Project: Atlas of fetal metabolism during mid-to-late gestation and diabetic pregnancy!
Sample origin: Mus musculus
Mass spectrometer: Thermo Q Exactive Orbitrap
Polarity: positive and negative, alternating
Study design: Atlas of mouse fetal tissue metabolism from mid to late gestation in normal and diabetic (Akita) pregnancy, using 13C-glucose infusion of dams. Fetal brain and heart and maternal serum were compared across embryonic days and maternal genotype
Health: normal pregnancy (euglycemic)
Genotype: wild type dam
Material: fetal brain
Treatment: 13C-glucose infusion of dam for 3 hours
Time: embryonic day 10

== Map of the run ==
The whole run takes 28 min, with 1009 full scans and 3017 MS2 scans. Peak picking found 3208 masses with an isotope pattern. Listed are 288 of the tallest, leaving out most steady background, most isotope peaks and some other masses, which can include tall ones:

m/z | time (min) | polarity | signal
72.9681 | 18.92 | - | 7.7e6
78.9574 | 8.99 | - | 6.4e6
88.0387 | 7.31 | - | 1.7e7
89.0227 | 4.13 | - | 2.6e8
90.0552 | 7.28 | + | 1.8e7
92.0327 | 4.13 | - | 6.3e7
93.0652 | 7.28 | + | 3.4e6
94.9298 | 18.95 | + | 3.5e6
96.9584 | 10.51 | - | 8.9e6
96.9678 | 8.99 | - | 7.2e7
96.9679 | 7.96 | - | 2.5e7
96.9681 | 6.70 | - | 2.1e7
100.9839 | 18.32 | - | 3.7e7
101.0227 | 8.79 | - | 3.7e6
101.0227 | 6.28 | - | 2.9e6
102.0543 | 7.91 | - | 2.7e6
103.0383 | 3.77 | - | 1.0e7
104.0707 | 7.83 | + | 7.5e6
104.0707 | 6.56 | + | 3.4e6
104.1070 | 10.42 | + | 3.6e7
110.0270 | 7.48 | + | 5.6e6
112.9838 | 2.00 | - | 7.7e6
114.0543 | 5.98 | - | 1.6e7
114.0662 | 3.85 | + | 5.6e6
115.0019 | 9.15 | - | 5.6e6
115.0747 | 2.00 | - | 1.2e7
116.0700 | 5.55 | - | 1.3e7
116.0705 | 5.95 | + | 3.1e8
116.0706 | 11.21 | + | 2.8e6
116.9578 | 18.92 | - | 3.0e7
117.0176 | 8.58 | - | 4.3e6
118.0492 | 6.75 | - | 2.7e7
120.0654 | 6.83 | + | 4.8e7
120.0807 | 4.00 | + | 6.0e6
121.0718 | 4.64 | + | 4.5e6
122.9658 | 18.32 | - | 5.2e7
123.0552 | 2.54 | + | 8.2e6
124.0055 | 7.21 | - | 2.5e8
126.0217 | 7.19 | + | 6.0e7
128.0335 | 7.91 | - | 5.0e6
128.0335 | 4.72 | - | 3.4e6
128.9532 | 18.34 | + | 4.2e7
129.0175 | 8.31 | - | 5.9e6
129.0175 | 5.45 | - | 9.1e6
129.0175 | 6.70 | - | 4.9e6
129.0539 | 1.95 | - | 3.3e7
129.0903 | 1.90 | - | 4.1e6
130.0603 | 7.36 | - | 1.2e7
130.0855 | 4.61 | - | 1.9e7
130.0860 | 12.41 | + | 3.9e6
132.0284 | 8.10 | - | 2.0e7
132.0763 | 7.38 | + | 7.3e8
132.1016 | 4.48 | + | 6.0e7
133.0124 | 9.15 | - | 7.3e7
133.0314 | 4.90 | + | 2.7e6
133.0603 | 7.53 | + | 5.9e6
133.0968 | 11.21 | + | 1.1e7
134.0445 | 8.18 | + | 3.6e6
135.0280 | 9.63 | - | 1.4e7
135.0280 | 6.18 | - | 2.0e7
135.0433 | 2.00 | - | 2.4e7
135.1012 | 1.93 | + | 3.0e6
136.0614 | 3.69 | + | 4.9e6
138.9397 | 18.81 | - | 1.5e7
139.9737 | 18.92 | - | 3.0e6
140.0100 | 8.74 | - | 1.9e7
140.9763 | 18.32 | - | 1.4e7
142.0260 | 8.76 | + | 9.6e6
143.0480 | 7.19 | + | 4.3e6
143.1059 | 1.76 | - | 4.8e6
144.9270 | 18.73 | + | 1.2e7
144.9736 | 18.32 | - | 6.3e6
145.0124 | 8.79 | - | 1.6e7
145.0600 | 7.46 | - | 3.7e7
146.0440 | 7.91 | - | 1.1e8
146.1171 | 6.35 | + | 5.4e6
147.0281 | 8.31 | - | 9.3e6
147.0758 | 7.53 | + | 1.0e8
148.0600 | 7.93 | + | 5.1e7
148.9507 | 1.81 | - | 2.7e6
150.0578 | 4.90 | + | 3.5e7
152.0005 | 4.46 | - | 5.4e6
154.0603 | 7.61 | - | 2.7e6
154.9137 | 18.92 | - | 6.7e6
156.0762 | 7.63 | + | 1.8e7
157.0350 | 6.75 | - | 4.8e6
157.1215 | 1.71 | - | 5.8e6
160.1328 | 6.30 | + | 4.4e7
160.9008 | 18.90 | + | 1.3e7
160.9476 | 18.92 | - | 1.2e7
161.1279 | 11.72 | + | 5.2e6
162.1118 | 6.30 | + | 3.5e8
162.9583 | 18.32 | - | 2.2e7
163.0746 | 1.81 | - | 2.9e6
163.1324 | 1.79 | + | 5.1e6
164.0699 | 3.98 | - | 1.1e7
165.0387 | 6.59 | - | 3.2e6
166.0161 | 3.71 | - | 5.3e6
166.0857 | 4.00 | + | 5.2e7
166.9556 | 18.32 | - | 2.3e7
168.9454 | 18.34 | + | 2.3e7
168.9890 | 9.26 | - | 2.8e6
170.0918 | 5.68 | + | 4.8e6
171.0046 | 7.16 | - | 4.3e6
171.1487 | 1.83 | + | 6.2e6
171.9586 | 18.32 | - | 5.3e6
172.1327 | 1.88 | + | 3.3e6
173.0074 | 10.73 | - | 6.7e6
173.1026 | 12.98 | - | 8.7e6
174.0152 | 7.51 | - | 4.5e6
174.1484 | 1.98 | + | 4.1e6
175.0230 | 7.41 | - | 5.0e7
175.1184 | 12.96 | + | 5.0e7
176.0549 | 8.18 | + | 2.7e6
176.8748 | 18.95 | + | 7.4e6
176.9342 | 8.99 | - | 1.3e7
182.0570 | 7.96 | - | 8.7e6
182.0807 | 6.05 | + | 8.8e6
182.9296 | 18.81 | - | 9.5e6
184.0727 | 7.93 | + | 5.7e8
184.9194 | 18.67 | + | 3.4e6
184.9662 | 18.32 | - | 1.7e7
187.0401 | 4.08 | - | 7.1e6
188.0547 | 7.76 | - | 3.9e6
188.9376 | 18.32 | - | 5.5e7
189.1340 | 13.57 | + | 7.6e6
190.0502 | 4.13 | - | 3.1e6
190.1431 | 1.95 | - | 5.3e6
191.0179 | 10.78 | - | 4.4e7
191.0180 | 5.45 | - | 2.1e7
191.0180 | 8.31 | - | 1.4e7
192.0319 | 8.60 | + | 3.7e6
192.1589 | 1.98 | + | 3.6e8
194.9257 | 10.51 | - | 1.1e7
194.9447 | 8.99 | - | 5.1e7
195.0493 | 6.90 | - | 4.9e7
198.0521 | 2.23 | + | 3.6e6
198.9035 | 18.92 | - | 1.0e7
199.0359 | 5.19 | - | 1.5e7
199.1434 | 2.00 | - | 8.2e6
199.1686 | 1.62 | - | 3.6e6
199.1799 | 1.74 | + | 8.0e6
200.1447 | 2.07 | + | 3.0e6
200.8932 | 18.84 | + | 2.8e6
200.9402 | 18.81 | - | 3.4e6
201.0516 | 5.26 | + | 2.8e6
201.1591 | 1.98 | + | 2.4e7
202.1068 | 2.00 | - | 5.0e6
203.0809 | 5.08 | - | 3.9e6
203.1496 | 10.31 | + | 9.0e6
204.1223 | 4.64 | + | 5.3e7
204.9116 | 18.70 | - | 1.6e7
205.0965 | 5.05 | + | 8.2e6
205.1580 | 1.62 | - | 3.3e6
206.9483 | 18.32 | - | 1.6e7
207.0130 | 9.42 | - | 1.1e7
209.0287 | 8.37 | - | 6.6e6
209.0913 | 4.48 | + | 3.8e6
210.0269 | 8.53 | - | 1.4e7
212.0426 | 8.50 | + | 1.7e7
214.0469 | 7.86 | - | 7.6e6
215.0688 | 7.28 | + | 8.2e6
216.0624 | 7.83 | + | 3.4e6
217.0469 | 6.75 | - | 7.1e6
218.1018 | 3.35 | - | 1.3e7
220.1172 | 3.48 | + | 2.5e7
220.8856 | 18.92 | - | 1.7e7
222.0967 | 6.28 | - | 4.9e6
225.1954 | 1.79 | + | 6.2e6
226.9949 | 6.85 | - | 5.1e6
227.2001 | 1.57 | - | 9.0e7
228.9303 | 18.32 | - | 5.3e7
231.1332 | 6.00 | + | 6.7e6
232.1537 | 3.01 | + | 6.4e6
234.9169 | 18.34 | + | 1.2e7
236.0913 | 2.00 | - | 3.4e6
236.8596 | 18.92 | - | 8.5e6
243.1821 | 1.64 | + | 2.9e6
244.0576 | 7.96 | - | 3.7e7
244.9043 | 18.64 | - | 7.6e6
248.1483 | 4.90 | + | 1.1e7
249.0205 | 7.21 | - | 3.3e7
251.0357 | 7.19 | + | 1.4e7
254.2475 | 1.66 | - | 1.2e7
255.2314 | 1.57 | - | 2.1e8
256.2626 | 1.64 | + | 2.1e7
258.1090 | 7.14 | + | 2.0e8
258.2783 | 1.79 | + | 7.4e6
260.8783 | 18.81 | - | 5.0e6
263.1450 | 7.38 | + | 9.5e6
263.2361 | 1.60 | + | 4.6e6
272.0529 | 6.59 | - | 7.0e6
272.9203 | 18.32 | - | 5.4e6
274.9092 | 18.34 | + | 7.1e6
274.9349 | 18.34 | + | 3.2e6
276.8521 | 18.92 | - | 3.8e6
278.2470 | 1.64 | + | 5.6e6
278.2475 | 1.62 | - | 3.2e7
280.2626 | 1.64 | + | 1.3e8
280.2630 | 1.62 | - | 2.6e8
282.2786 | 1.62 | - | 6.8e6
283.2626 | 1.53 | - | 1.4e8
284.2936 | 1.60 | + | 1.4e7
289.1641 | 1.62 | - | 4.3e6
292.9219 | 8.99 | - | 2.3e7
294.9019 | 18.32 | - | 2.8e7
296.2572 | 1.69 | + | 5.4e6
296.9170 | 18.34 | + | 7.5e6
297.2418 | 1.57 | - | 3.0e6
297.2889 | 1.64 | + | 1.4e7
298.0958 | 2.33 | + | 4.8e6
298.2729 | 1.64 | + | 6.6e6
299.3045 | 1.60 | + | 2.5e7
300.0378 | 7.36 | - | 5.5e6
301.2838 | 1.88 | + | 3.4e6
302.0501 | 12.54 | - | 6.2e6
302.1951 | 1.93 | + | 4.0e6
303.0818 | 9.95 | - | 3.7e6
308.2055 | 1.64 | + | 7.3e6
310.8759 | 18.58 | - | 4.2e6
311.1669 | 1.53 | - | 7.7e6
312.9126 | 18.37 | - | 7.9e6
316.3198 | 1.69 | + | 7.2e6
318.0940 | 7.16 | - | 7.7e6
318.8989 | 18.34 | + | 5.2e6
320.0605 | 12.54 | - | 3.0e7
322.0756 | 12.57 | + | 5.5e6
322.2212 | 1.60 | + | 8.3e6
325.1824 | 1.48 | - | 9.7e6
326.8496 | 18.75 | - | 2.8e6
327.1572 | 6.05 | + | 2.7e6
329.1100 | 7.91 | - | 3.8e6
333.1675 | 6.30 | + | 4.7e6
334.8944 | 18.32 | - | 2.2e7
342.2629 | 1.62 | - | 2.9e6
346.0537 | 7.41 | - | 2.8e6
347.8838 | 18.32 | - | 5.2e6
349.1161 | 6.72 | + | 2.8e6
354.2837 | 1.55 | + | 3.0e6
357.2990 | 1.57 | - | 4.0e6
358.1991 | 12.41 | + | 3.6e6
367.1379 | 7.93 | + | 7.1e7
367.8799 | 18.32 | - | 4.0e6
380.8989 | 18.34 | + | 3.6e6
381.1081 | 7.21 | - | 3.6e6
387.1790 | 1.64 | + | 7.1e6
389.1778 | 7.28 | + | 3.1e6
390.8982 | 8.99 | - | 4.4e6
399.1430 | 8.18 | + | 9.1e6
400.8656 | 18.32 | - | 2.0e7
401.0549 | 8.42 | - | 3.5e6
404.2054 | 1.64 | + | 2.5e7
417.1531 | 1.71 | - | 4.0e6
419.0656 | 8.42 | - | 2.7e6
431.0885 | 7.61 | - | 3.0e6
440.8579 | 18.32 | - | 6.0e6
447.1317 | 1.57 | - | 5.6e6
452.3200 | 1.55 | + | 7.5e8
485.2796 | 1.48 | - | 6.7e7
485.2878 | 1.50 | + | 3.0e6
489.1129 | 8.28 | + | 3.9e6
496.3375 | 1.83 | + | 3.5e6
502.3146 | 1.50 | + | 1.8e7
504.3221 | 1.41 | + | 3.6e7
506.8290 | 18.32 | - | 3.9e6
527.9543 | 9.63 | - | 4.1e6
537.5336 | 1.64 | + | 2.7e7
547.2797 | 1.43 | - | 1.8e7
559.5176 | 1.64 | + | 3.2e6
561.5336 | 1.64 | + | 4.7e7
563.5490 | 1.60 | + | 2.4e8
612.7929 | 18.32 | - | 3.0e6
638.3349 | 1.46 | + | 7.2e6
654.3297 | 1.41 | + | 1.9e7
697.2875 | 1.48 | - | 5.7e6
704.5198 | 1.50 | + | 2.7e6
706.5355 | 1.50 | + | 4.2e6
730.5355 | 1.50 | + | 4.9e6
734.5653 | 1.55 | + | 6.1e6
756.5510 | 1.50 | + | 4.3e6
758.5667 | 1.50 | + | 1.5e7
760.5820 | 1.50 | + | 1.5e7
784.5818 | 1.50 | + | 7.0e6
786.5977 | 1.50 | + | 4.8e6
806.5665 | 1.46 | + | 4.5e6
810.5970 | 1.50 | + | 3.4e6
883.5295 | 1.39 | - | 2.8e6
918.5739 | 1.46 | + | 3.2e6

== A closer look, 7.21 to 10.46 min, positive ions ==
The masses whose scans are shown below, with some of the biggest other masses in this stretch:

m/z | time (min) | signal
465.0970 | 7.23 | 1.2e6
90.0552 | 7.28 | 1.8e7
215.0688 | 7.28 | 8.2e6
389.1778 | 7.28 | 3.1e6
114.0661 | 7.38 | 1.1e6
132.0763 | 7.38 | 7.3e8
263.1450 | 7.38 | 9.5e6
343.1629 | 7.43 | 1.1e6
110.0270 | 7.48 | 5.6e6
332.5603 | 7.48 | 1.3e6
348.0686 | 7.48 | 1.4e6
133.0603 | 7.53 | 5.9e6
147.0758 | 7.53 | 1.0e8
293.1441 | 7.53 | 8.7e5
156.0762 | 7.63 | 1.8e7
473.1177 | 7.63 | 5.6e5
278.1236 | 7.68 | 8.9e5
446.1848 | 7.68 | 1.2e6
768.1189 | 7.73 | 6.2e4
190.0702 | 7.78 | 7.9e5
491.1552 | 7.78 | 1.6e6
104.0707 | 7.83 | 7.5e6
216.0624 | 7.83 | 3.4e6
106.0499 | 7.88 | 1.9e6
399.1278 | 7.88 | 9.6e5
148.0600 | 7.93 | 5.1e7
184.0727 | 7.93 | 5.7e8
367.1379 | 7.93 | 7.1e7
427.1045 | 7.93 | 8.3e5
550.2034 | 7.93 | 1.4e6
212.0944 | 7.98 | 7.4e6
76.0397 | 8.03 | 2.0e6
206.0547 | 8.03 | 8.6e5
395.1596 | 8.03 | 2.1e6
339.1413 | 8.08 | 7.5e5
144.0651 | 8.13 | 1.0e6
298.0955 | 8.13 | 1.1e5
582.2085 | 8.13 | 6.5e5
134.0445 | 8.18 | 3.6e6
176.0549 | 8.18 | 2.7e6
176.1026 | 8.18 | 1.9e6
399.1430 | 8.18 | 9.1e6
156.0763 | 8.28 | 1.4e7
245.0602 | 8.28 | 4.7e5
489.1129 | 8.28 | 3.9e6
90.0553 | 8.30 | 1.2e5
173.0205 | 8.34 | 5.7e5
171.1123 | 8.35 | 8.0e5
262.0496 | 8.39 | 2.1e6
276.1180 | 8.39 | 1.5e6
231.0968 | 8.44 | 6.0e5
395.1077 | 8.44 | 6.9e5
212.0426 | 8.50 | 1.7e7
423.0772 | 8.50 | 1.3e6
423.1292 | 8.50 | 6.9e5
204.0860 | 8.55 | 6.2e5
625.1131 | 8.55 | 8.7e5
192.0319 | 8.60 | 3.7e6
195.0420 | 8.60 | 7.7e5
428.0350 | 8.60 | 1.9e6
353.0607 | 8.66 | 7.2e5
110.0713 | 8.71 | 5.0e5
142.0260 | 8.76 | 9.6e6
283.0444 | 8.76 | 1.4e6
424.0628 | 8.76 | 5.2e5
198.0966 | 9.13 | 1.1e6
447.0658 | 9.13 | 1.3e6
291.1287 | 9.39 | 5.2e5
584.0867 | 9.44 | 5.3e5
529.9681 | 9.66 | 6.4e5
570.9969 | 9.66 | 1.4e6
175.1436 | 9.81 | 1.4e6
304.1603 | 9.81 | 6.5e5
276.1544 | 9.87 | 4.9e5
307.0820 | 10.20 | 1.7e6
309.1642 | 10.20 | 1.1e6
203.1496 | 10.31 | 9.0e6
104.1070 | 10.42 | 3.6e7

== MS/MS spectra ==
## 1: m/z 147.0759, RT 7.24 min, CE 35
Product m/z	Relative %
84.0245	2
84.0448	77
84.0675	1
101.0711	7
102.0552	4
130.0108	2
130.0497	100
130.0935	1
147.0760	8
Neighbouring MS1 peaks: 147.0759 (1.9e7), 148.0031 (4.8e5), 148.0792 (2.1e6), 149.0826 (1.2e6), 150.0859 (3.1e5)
Best structure, with high confidence: Glutamine, NC(=O)CCC(N)C(=O)O (C5H10N2O3, [M+H]+). Confidence 0.91. Likely class: Carboxylic acids and derivatives.
Assigned peaks:
- 147.0760 precursor
- 130.0497 C5H8NO3+ (NH3 lost)
- 101.0711 C4H9N2O+ (CH2O2 lost)
- 84.0448 C4H6NO+ (CH5NO2 lost)
Structure candidates for C5H10N2O3 [M+H]+, most likely first:
- Glutamine, NC(=O)CCC(N)C(=O)O (0.91)
- none of these (0.09)

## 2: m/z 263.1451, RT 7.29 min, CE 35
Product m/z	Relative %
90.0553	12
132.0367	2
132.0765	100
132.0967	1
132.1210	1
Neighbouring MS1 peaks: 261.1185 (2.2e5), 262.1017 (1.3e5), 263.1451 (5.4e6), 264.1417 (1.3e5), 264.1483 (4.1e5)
Ion formula C8H19N6O4+; adduct and structure open. Confidence 1.00. Likely class: Carboxylic acids and derivatives.
Assigned peaks:
- 132.0765 C4H10N3O2+ (C4H9N3O2 lost)
- 90.0553 C3H8NO2+ (C5H11N5O2 lost)

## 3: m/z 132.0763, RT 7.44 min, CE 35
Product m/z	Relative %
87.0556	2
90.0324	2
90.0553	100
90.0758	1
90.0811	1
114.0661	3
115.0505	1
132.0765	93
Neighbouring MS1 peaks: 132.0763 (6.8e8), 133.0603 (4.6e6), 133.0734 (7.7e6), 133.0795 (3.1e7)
Ion formula C4H10N3O2+; adduct and structure open. Confidence 1.00. Likely class: Carboxylic acids and derivatives.
Assigned peaks:
- 132.0765 precursor
- 90.0553 C3H8NO2+ (CH2N2 lost)

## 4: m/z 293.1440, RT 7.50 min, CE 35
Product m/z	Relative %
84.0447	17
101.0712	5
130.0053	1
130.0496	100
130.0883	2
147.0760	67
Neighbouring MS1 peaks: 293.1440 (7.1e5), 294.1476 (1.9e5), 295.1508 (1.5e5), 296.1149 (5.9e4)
This mass peaks at the same time as that of scan 1, and the two masses fit one molecule, C5H10N2O3, as [M+H]+ there and [2M+H]+ here. So this ion is probably C10H21N4O6+.
Assigned peaks:
- 147.0760 C5H11N2O3+ (C5H10N2O3 lost)
- 130.0496 C5H8NO3+ (C5H13N3O3 lost)
- 101.0712 C4H9N2O+ (C6H12N2O5 lost)
- 84.0447 C4H6NO+

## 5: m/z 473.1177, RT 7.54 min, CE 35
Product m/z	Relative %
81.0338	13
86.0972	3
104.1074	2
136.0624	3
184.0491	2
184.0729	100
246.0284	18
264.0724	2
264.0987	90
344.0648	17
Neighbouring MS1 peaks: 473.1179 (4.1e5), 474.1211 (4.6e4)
Likely formula C14H26N4O10P2 ([M+H]+, ion C14H27N4O10P2+). Confidence 0.77. Likely class: Organooxygen compounds.
Assigned peaks:
- 81.0338 C5H5O+
Structure candidates for C14H26N4O10P2 [M+H]+, most likely first:
- C[N+](C)(C)CCOP(=O)(O)OP(=O)([O-])OCC1OC(n2ccc(N)nc2=O)CC1O (0.31)
- none of these (0.69)

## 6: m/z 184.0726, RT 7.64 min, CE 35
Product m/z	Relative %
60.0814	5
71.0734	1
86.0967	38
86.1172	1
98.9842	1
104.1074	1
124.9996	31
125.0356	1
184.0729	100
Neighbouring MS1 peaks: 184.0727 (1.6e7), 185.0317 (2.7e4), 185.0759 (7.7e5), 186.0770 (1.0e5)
Ion formula C5H15NO4P+; adduct and structure open. Confidence 1.00.
Assigned peaks:
- 184.0729 precursor
- 124.9996 C2H6O4P+ (C3H9N lost)
- 86.0967 C5H12N+ (H3PO4 lost)
- 60.0814 C3H10N+ (C2H5O4P lost)

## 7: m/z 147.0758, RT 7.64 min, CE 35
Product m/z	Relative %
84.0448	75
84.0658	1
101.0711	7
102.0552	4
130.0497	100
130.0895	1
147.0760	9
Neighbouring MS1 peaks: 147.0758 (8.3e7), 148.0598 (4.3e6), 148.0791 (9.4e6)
Level 2: Glutamine | C5H10N2O3 | [M+H]+ | NC(=O)CCC(N)C(=O)O. Belongs to Organic acids and derivatives > Carboxylic acids and derivatives.
Assigned peaks:
- 147.0760 precursor
- 130.0497 C5H8NO3+ (NH3 lost)
- 102.0552 C4H8NO2+ (CH3NO lost)
- 101.0711 C4H9N2O+ (CH2O2 lost)
- 84.0448 C4H6NO+ (CH5NO2 lost)

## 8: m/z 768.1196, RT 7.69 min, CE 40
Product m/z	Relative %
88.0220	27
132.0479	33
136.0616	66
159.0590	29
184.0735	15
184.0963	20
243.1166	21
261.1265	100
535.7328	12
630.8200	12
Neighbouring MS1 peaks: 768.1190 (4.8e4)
Level 3: C21H36N7O16P3S | [M+H]+ | Coenzyme a or isomer | CC(C)(COP(=O)(O)OP(=O)(O)OCC1OC(n2cnc3c(N)ncnc32)C(O)C1OP(=O)(O)O)C(O)C(=O)NCCC(=O)NCCS. Class: Nucleosides, nucleotides, and analogues > Purine nucleotides.
Assigned peaks:
- 159.0590 C6H11N2OS+
- 132.0479 C5H10NOS+
- 88.0220 C3H6NS+

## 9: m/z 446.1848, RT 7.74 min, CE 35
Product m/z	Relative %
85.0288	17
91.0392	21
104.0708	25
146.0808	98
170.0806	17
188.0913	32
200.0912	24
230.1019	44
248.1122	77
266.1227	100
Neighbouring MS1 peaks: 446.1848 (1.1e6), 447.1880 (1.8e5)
Likely formula C16H31NO13 ([M+H]+, ion C16H32NO13+). Confidence 0.99. Likely class: Organooxygen compounds.
Assigned peaks:
- 266.1227 C10H20NO7+ (C6H12O6 lost)
- 248.1122 C10H18NO6+ (C6H14O7 lost)
- 230.1019 C10H16NO5+
- 200.0912 C9H14NO4+
- 188.0913 C8H14NO4+
- 170.0806 C8H12NO3+
- 146.0808 C6H12NO3+
- 104.0708 C4H10NO2+
- 91.0392 C3H7O3+
- 85.0288 C4H5O2+

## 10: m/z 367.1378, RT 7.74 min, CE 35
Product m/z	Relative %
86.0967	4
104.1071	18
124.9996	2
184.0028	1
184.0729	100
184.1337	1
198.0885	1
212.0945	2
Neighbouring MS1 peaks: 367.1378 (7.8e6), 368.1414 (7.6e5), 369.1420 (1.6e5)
Elutes with scan 6, and together they fit one molecule, C5H14NO4P, as [M+H]+ there and [2M+H]+ here. That would make the ion C10H29N2O8P2+.
Assigned peaks:
- 184.0729 C5H15NO4P+ (C5H14NO4P lost)
- 104.1071 C5H14NO+

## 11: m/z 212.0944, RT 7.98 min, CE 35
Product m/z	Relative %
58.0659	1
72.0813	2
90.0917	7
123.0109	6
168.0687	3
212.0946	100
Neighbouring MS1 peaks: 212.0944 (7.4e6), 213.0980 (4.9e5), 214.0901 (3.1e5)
Ion formula C7H18NO4S+; adduct and structure open. Confidence 1.00. Likely class: Organic sulfonic acids and derivatives.
Assigned peaks:
- 212.0946 precursor
- 168.0687 C5H14NO3S+ (C2H4O lost)
- 123.0109 C3H7O3S+ (C4H11NO lost)
- 90.0917 C4H12NO+ (C3H6O3S lost)
- 72.0813 C4H10N+ (C3H8O4S lost)
- 58.0659 C3H8N+ (C4H10O4S lost)

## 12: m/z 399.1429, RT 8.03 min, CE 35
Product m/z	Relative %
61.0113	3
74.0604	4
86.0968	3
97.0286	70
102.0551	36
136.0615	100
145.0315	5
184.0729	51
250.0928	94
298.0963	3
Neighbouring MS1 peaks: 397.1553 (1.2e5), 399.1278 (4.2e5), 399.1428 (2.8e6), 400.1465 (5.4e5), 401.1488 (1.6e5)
Level 2: S-adenosyl-L-methionine | C15H22N6O5S | [M+H]+ | C[S+](CCC(N)C(=O)[O-])CC1OC(n2cnc3c(N)ncnc32)C(O)C1O.
Assigned peaks:
- 298.0963 C11H16N5O3S+ (C4H7NO2 lost)
- 250.0928 C10H12N5O3+ (C5H11NO2S lost)
- 145.0315 C6H9O2S+
- 102.0551 C4H8NO2+
- 97.0286 C5H5O2+
- 74.0604 C3H8NO+
- 61.0113 C2H5S+

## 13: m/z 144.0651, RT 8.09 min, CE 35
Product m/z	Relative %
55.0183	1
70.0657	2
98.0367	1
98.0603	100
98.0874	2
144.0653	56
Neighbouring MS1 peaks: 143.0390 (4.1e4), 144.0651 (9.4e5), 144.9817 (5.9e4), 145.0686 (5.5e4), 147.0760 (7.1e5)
Ion formula C6H10NO3+; adduct and structure open. Confidence 1.00.
Assigned peaks:
- 144.0653 precursor
- 98.0603 C5H8NO+ (CH2O2 lost)

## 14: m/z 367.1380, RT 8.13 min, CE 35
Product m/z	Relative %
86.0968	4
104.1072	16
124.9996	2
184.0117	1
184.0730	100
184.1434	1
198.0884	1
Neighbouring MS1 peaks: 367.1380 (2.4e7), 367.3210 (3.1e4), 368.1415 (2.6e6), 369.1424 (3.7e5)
This mass peaks at the same time as that of scan 6, and together they fit one molecule, C5H14NO4P, as [M+H]+ there and [2M+H]+ here. That would make the ion C10H29N2O8P2+.
Assigned peaks:
- 184.0730 C5H15NO4P+ (C5H14NO4P lost)
- 104.1072 C5H14NO+

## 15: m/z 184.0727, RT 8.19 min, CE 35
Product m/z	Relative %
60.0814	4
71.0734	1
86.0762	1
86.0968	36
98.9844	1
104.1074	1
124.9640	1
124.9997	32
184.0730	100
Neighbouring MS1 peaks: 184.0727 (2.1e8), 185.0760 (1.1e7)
Ion formula C5H15NO4P+; adduct and structure open. Possibly formed in the source. Confidence 1.00.
Assigned peaks:
- 184.0730 precursor
- 124.9997 C2H6O4P+ (C3H9N lost)
- 86.0968 C5H12N+ (H3PO4 lost)
- 60.0814 C3H10N+ (C2H5O4P lost)

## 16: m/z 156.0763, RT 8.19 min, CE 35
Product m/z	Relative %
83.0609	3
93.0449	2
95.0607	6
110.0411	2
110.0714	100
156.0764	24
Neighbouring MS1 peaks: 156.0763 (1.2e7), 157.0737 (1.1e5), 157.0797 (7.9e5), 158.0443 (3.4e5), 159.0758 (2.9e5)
Best structure, with high confidence: histidine, NC(Cc1c[nH]cn1)C(=O)O (C6H9N3O2, [M+H]+). Confidence 0.91.
Assigned peaks:
- 156.0764 precursor
- 110.0714 C5H8N3+ histidine immonium
- 95.0607 C5H7N2+ (CH3NO2 lost)
Structure candidates for C6H9N3O2 [M+H]+, most likely first:
- histidine, NC(Cc1c[nH]cn1)C(=O)O (0.91)
- none of these (0.09)

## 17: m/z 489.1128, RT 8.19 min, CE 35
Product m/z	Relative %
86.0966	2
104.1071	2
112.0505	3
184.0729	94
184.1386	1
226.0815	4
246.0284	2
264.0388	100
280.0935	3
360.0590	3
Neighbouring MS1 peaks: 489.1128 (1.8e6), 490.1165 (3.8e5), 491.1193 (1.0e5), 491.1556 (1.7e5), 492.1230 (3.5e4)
Neutral formula C14H26N4O11P2 ([M+H]+); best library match Citicoline, SMILES C[N+](C)(C)CCOP(=O)([O-])OP(=O)(O)OCC1OC(n2ccc(N)nc2=O)C(O)C1O. Belongs to Nucleosides, nucleotides, and analogues > Pyrimidine nucleotides.
Assigned peaks:
- 226.0815 C9H12N3O4+
- 112.0505 C4H6N3O+
- 104.1071 C5H14NO+ choline
- 86.0966 C5H12N+

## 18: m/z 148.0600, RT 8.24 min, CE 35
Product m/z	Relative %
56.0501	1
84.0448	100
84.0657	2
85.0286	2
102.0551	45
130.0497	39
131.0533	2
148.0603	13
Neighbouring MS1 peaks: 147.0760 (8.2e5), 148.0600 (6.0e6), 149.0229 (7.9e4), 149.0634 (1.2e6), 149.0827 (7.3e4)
glutamic acid, C5H9NO4, [M+H]+, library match (level 2). SMILES NC(CCC(=O)O)C(=O)O. Compound class: Carboxylic acids and derivatives.
Assigned peaks:
- 148.0603 precursor
- 130.0497 C5H8NO3+ (H2O lost)
- 102.0551 C4H8NO2+ (CH2O2 lost)
- 85.0286 C4H5O2+ (CH5NO2 lost)
- 84.0448 C4H6NO+ (CH2O2 + H2O lost)
- 56.0501 C3H6N+ (C2H4O4 lost)

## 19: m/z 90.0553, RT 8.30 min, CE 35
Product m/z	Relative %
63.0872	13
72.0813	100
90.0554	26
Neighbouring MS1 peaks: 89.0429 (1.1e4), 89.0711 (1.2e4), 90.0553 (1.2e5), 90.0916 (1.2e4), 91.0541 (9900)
Ion formula C3H8NO2+; adduct and structure open. A better scan would help confirm this. Some main peaks are unassigned, so the spectrum may be mixed.

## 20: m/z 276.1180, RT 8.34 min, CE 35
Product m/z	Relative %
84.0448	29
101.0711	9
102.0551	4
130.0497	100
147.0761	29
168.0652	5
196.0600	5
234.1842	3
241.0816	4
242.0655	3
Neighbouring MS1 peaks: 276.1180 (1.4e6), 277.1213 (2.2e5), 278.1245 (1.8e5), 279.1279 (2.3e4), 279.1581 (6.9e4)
Ion formula C10H18N3O6+; adduct and structure open. Confidence 1.00. Likely class: Carboxylic acids and derivatives.
Assigned peaks:
- 241.0816 C10H13N2O5+ (H2O + NH3 lost)
- 196.0600 C9H10NO4+
- 168.0652 C8H10NO3+ (C2H8N2O3 lost)
- 147.0761 C5H11N2O3+ (C5H7NO3 lost)
- 130.0497 C5H8NO3+ (C5H10N2O3 lost)
- 102.0551 C4H8NO2+ (C6H10N2O4 lost)
- 101.0711 C4H9N2O+ (C6H9NO5 lost)
- 84.0448 C4H6NO+ (C6H12N2O5 lost)

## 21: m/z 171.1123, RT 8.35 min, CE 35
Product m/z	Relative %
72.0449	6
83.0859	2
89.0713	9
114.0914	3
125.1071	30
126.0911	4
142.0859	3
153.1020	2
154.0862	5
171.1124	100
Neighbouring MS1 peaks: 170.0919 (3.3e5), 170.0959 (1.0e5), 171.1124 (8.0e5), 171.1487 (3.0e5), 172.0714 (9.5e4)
Ion formula C8H15N2O2+; adduct and structure open. Confidence 0.99.
Assigned peaks:
- 171.1124 precursor
- 154.0862 C8H12NO2+ (NH3 lost)
- 153.1020 C8H13N2O+ (H2O lost)
- 142.0859 C7H12NO2+ (CH3N lost)
- 126.0911 C7H12NO+ (CH3NO lost)
- 125.1071 C7H13N2+ (CH2O2 lost)
- 114.0914 C6H12NO+ (C2H3NO lost)
- 89.0713 C3H9N2O+ (C5H6O lost)
- 83.0859 C6H11+ (C2H4N2O2 lost)
- 72.0449 C3H6NO+ (C5H9NO lost)
Structure candidates for C8H14N2O2 [M+H]+, most likely first:
- 1,5-diazecane-2,6-dione, O=C1CCCCNC(=O)CCN1 (0.10)
- none of these (0.90)

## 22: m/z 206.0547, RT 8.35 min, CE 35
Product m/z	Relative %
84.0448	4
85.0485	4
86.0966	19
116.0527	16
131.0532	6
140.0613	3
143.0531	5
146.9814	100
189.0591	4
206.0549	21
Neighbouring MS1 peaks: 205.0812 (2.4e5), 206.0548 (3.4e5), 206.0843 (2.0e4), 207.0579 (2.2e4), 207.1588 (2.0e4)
This mass peaks at the same time as that of scan 6, and together they fit one molecule, C5H14NO4P, as [M+H]+ there and [M+Na]+ here. Likely Phosphocholine, C[N+](C)(C)CCOP(=O)([O-])O (C5H14NO4P, [M+Na]+). Confidence 0.83. Likely class: Organic phosphoric acids and derivatives. A better scan would help confirm this.
Assigned peaks:
- 206.0549 precursor
- 146.9814 C2H5NaO4P+ (C3H9N lost)
- 86.0966 C5H12N+ (H2NaO4P lost)
Structure candidates for C5H14NO4P [M+Na]+, most likely first:
- Phosphocholine, C[N+](C)(C)CCOP(=O)([O-])O (0.83)
- none of these (0.17)

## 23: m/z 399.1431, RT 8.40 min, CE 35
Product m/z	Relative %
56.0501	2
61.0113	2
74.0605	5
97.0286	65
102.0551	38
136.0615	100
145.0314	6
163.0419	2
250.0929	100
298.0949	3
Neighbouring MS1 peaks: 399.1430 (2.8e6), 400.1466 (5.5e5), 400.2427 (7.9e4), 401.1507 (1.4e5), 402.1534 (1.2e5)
S-adenosyl-L-methionine, C15H22N6O5S, [M+H]+, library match (level 2). SMILES OC1C(O)C(C[S+](C)CCC(N)C(=O)[O-])OC1n1cnc2c(N)ncnc21. Compound class: 5-deoxyribonucleosides.
Assigned peaks:
- 250.0929 C10H12N5O3+ (C5H11NO2S lost)
- 163.0419 C6H11O3S+
- 145.0314 C6H9O2S+
- 102.0551 C4H8NO2+
- 97.0286 C5H5O2+
- 74.0605 C3H8NO+
- 61.0113 C2H5S+
- 56.0501 C3H6N+

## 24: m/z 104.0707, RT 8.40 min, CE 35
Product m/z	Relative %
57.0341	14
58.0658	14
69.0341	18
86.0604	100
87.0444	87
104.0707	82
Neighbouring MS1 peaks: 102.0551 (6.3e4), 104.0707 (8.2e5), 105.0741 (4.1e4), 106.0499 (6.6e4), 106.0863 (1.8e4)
Likely gamma-Aminobutyric acid, NCCCC(=O)O (C4H9NO2, [M+H]+). Confidence 0.73.
Assigned peaks:
- 104.0707 precursor
- 87.0444 C4H7O2+ (NH3 lost)
- 86.0604 C4H8NO+ (H2O lost)
- 69.0341 C4H5O+ (H2O + NH3 lost)
- 58.0658 C3H8N+ (CH2O2 lost)
- 57.0341 C3H5O+ (CH5NO lost)
Structure candidates for C4H9NO2 [M+H]+, most likely first:
- gamma-Aminobutyric acid, NCCCC(=O)O (0.73)
- none of these (0.27)

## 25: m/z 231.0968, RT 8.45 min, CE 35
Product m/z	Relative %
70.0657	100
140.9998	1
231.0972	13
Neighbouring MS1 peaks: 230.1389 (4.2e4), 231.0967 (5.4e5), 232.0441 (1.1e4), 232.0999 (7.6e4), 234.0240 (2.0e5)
[M+H]+ of C9H14N2O5; a weak lead is H-Pro-Asp-OH, O=C(O)CC(NC(=O)C1CCCN1)C(=O)O or something close to it. Confidence 0.53.
Assigned peaks:
- 231.0972 precursor
- 70.0657 C4H8N+ (C5H7NO5 lost)

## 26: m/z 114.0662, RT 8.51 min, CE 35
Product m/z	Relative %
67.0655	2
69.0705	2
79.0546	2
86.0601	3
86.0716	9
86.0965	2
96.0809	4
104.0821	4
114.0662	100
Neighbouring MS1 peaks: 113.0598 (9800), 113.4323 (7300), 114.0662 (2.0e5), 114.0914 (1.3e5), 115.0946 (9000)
Likely Creatinine, CN1CC(=O)NC1=N or a close isomer (C4H7N3O, [M+H]+).

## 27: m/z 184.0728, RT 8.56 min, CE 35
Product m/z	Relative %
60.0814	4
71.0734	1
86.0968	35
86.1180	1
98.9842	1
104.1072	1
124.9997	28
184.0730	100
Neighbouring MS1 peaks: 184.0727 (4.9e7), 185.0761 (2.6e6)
This mass peaks at the same time as that of scan 22, and together they fit one molecule, C5H14NO4P, as [M+Na]+ there and [M+H]+ here. So this ion is probably C5H15NO4P+.
Assigned peaks:
- 184.0730 precursor
- 124.9997 C2H6O4P+ (C3H9N lost)
- 86.0968 C5H12N+ (H3PO4 lost)
- 60.0814 C3H10N+ (C2H5O4P lost)

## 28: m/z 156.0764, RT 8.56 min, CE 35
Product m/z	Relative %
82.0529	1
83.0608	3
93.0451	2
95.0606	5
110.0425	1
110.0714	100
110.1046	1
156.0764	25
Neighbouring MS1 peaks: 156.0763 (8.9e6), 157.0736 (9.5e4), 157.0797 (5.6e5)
Level 2: histidine | C6H9N3O2 | [M+H]+ | NC(Cc1cnc[nH]1)C(=O)O. Compound class: Organic acids and derivatives / Carboxylic acids and derivatives.
Assigned peaks:
- 156.0764 precursor
- 110.0714 C5H8N3+ histidine immonium
- 95.0606 C5H7N2+ (CH3NO2 lost)
- 93.0451 C5H5N2+ (CH5NO2 lost)
- 83.0608 C4H7N2+ (C2H3NO2 lost)

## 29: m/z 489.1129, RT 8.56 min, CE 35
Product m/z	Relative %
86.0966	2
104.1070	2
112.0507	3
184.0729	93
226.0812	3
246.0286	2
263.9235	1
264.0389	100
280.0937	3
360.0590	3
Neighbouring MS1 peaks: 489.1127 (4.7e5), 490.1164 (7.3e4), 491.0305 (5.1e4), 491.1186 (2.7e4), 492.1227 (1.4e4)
Level 2: Citicoline | C14H26N4O11P2 | [M+H]+ | OP(=O)(OCC1OC(n2ccc(N)nc2=O)C(O)C1O)OP(=O)([O-])OCC[N+](C)(C)C.
Assigned peaks:
- 226.0812 C9H12N3O4+
- 112.0507 C4H6N3O+
- 104.1070 C5H14NO+ choline
- 86.0966 C5H12N+

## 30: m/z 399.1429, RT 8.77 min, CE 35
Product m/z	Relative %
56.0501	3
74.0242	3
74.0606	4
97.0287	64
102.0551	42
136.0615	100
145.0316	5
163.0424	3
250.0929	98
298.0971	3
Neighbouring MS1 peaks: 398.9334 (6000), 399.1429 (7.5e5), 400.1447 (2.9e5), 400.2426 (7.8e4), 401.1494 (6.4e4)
S-adenosyl-L-methionine, C15H22N6O5S, [M+H]+, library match (level 2). SMILES [S+](C)(CCC(N)C(=O)[O-])CC1OC(n2cnc3c(N)ncnc32)C(O)C1O. Compound class: 5-deoxyribonucleosides.
Assigned peaks:
- 298.0971 C11H16N5O3S+ (C4H7NO2 lost)
- 250.0929 C10H12N5O3+ (C5H11NO2S lost)
- 163.0424 C6H11O3S+
- 145.0316 C6H9O2S+
- 102.0551 C4H8NO2+
- 97.0287 C5H5O2+
- 74.0606 C3H8NO+
- 74.0242 C2H4NO2+
- 56.0501 C3H6N+

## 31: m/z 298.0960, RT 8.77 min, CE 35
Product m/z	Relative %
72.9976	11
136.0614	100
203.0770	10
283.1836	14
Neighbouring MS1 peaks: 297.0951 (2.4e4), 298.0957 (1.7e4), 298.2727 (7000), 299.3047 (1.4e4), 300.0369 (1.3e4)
Best ion formula, uncertain: C11H16N5O3S+. Confidence 0.54.
Assigned peaks:
- 136.0614 C5H6N5+ (C6H10O3S lost)
Structure candidates for C11H15N5O3S [M+H]+, most likely first:
- 5'-methylthioadenosine, CSCC1OC(n2cnc3c(N)ncnc32)C(O)C1O (0.32)
- none of these (0.68)

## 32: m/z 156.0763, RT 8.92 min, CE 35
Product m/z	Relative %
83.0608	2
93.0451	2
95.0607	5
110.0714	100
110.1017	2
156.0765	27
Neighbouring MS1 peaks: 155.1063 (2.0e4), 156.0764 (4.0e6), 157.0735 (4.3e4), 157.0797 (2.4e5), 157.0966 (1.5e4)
Best structure, with high confidence: histidine, NC(Cc1c[nH]cn1)C(=O)O (C6H9N3O2, [M+H]+). Confidence 0.91. Likely class: Carboxylic acids and derivatives.
Assigned peaks:
- 156.0765 precursor
- 110.0714 C5H8N3+ histidine immonium
- 95.0607 C5H7N2+ (CH3NO2 lost)
Structure candidates for C6H9N3O2 [M+H]+, most likely first:
- histidine, NC(Cc1c[nH]cn1)C(=O)O (0.91)
- none of these (0.09)

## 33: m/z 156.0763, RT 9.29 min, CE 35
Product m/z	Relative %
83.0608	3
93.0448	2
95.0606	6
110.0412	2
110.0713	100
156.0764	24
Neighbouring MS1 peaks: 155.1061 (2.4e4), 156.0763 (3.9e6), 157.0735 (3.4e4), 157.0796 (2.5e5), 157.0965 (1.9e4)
Best structure, with high confidence: histidine, NC(Cc1c[nH]cn1)C(=O)O (C6H9N3O2, [M+H]+). Confidence 0.91. Likely class: Carboxylic acids and derivatives.
Assigned peaks:
- 156.0764 precursor
- 110.0713 C5H8N3+ histidine immonium
- 95.0606 C5H7N2+ (CH3NO2 lost)
Structure candidates for C6H9N3O2 [M+H]+, most likely first:
- histidine, NC(Cc1c[nH]cn1)C(=O)O (0.91)
- none of these (0.09)

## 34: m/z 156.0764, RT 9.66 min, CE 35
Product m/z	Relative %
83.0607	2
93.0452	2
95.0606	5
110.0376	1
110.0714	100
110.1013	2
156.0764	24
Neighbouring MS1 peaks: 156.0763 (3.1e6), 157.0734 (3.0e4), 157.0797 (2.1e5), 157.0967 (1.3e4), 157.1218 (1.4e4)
Best structure, with high confidence: histidine, NC(Cc1c[nH]cn1)C(=O)O (C6H9N3O2, [M+H]+). Confidence 0.91. Likely class: Carboxylic acids and derivatives.
Assigned peaks:
- 156.0764 precursor
- 110.0714 C5H8N3+ histidine immonium
- 95.0606 C5H7N2+ (CH3NO2 lost)
Structure candidates for C6H9N3O2 [M+H]+, most likely first:
- histidine, NC(Cc1c[nH]cn1)C(=O)O (0.91)
- none of these (0.09)

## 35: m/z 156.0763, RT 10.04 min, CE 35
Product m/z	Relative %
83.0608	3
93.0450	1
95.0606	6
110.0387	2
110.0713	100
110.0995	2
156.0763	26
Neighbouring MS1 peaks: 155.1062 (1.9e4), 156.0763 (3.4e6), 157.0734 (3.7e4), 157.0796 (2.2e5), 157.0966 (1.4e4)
Best structure, with high confidence: histidine, NC(Cc1c[nH]cn1)C(=O)O (C6H9N3O2, [M+H]+). Confidence 0.91. Likely class: Carboxylic acids and derivatives.
Assigned peaks:
- 156.0763 precursor
- 110.0713 C5H8N3+ histidine immonium
- 95.0606 C5H7N2+ (CH3NO2 lost)
Structure candidates for C6H9N3O2 [M+H]+, most likely first:
- histidine, NC(Cc1c[nH]cn1)C(=O)O (0.91)
- none of these (0.09)

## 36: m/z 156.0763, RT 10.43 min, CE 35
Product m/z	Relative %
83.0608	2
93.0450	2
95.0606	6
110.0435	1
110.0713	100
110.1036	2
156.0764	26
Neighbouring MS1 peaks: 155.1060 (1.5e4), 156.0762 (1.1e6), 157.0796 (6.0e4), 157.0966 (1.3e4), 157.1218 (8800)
Best structure, with high confidence: histidine, NC(Cc1c[nH]cn1)C(=O)O (C6H9N3O2, [M+H]+). Confidence 0.91. Likely class: Carboxylic acids and derivatives.
Assigned peaks:
- 156.0764 precursor
- 110.0713 C5H8N3+ histidine immonium
- 95.0606 C5H7N2+ (CH3NO2 lost)
Structure candidates for C6H9N3O2 [M+H]+, most likely first:
- histidine, NC(Cc1c[nH]cn1)C(=O)O (0.91)
- none of these (0.09)

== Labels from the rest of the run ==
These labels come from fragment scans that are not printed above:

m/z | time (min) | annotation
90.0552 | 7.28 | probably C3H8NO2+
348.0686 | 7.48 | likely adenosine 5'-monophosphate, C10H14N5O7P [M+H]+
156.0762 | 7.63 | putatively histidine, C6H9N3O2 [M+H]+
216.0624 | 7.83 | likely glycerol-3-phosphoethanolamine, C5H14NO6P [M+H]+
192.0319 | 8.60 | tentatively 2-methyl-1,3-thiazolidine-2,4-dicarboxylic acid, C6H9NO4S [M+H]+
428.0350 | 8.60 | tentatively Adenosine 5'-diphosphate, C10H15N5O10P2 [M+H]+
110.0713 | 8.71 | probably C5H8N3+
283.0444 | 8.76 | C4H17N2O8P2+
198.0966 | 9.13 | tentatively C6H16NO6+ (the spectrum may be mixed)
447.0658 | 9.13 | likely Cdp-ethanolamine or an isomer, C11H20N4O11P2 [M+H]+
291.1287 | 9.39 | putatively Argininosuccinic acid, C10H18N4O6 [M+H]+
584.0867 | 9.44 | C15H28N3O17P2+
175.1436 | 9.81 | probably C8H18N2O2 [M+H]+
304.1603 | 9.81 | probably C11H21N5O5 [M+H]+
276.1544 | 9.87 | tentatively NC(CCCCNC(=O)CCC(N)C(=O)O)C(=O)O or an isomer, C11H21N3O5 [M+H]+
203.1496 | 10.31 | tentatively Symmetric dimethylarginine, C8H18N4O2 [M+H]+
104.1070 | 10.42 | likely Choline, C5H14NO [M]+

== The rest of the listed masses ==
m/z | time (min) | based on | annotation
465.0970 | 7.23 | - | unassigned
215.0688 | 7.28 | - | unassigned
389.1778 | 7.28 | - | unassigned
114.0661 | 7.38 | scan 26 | likely Creatinine or an isomer, C4H7N3O [M+H]+
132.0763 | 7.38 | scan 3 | C4H10N3O2+
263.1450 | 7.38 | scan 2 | C8H19N6O4+
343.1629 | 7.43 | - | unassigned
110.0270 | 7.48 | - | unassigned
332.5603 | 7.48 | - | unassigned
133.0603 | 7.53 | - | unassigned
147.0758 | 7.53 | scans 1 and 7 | Glutamine, C5H10N2O3 [M+H]+
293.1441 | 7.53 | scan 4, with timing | probably [2M+H]+ of the molecule that gives 147.0758 (Glutamine)
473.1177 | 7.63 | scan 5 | probably C14H26N4O10P2 [M+H]+
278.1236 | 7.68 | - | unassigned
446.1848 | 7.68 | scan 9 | probably C16H31NO13 [M+H]+
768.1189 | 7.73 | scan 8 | tentatively Coenzyme a or an isomer, C21H36N7O16P3S [M+H]+
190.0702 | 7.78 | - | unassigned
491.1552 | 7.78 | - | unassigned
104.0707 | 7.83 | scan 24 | likely gamma-Aminobutyric acid, C4H9NO2 [M+H]+
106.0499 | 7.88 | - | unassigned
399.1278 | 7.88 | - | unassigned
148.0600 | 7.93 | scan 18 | putatively glutamic acid, C5H9NO4 [M+H]+
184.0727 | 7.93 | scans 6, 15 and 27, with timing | probably [M+H]+ of the molecule that gives 206.0547 (likely Phosphocholine)
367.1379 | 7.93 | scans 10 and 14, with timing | probably [2M+H]+ of the molecule that gives 206.0547 (likely Phosphocholine)
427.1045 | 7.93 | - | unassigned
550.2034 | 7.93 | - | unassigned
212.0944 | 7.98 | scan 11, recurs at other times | C7H18NO4S+ (perhaps background, or a peak's tail)
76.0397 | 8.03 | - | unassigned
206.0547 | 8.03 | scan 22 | likely Phosphocholine, C5H14NO4P [M+Na]+
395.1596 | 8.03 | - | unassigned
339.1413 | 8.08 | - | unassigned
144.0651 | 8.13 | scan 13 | C6H10NO3+
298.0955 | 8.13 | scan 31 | tentatively C11H16N5O3S+
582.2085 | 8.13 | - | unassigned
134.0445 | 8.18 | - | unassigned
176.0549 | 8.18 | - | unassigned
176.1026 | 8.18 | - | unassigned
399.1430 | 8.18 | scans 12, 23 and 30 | putatively S-adenosyl-L-methionine, C15H22N6O5S [M+H]+
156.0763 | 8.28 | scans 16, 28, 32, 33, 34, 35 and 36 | histidine, C6H9N3O2 [M+H]+
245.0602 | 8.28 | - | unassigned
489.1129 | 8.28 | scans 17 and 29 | putatively Citicoline, C14H26N4O11P2 [M+H]+
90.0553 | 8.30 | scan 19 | probably C3H8NO2+ (the spectrum may be mixed)
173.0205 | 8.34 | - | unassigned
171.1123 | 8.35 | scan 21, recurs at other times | C8H15N2O2+ (perhaps background, or a peak's tail)
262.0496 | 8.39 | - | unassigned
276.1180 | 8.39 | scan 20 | C10H18N3O6+
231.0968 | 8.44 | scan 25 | tentatively H-Pro-Asp-OH or an isomer, C9H14N2O5 [M+H]+
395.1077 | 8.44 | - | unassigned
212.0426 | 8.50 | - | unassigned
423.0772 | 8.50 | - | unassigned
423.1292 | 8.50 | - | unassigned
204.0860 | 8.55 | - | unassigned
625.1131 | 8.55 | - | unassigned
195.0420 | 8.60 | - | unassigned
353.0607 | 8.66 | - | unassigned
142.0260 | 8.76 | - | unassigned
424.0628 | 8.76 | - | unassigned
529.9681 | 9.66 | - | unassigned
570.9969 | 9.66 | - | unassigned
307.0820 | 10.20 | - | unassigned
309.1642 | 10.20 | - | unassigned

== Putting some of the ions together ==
- At 7.53 min, 2 masses probably come from one molecule, Glutamine (C5H10N2O3): 147.0758 [M+H]+ and 293.1441 [2M+H]+.
- At 8.03 min, 3 masses probably come from one molecule, likely Phosphocholine (C5H14NO4P): 206.0547 [M+Na]+, 184.0727 [M+H]+ and 367.1379 [2M+H]+.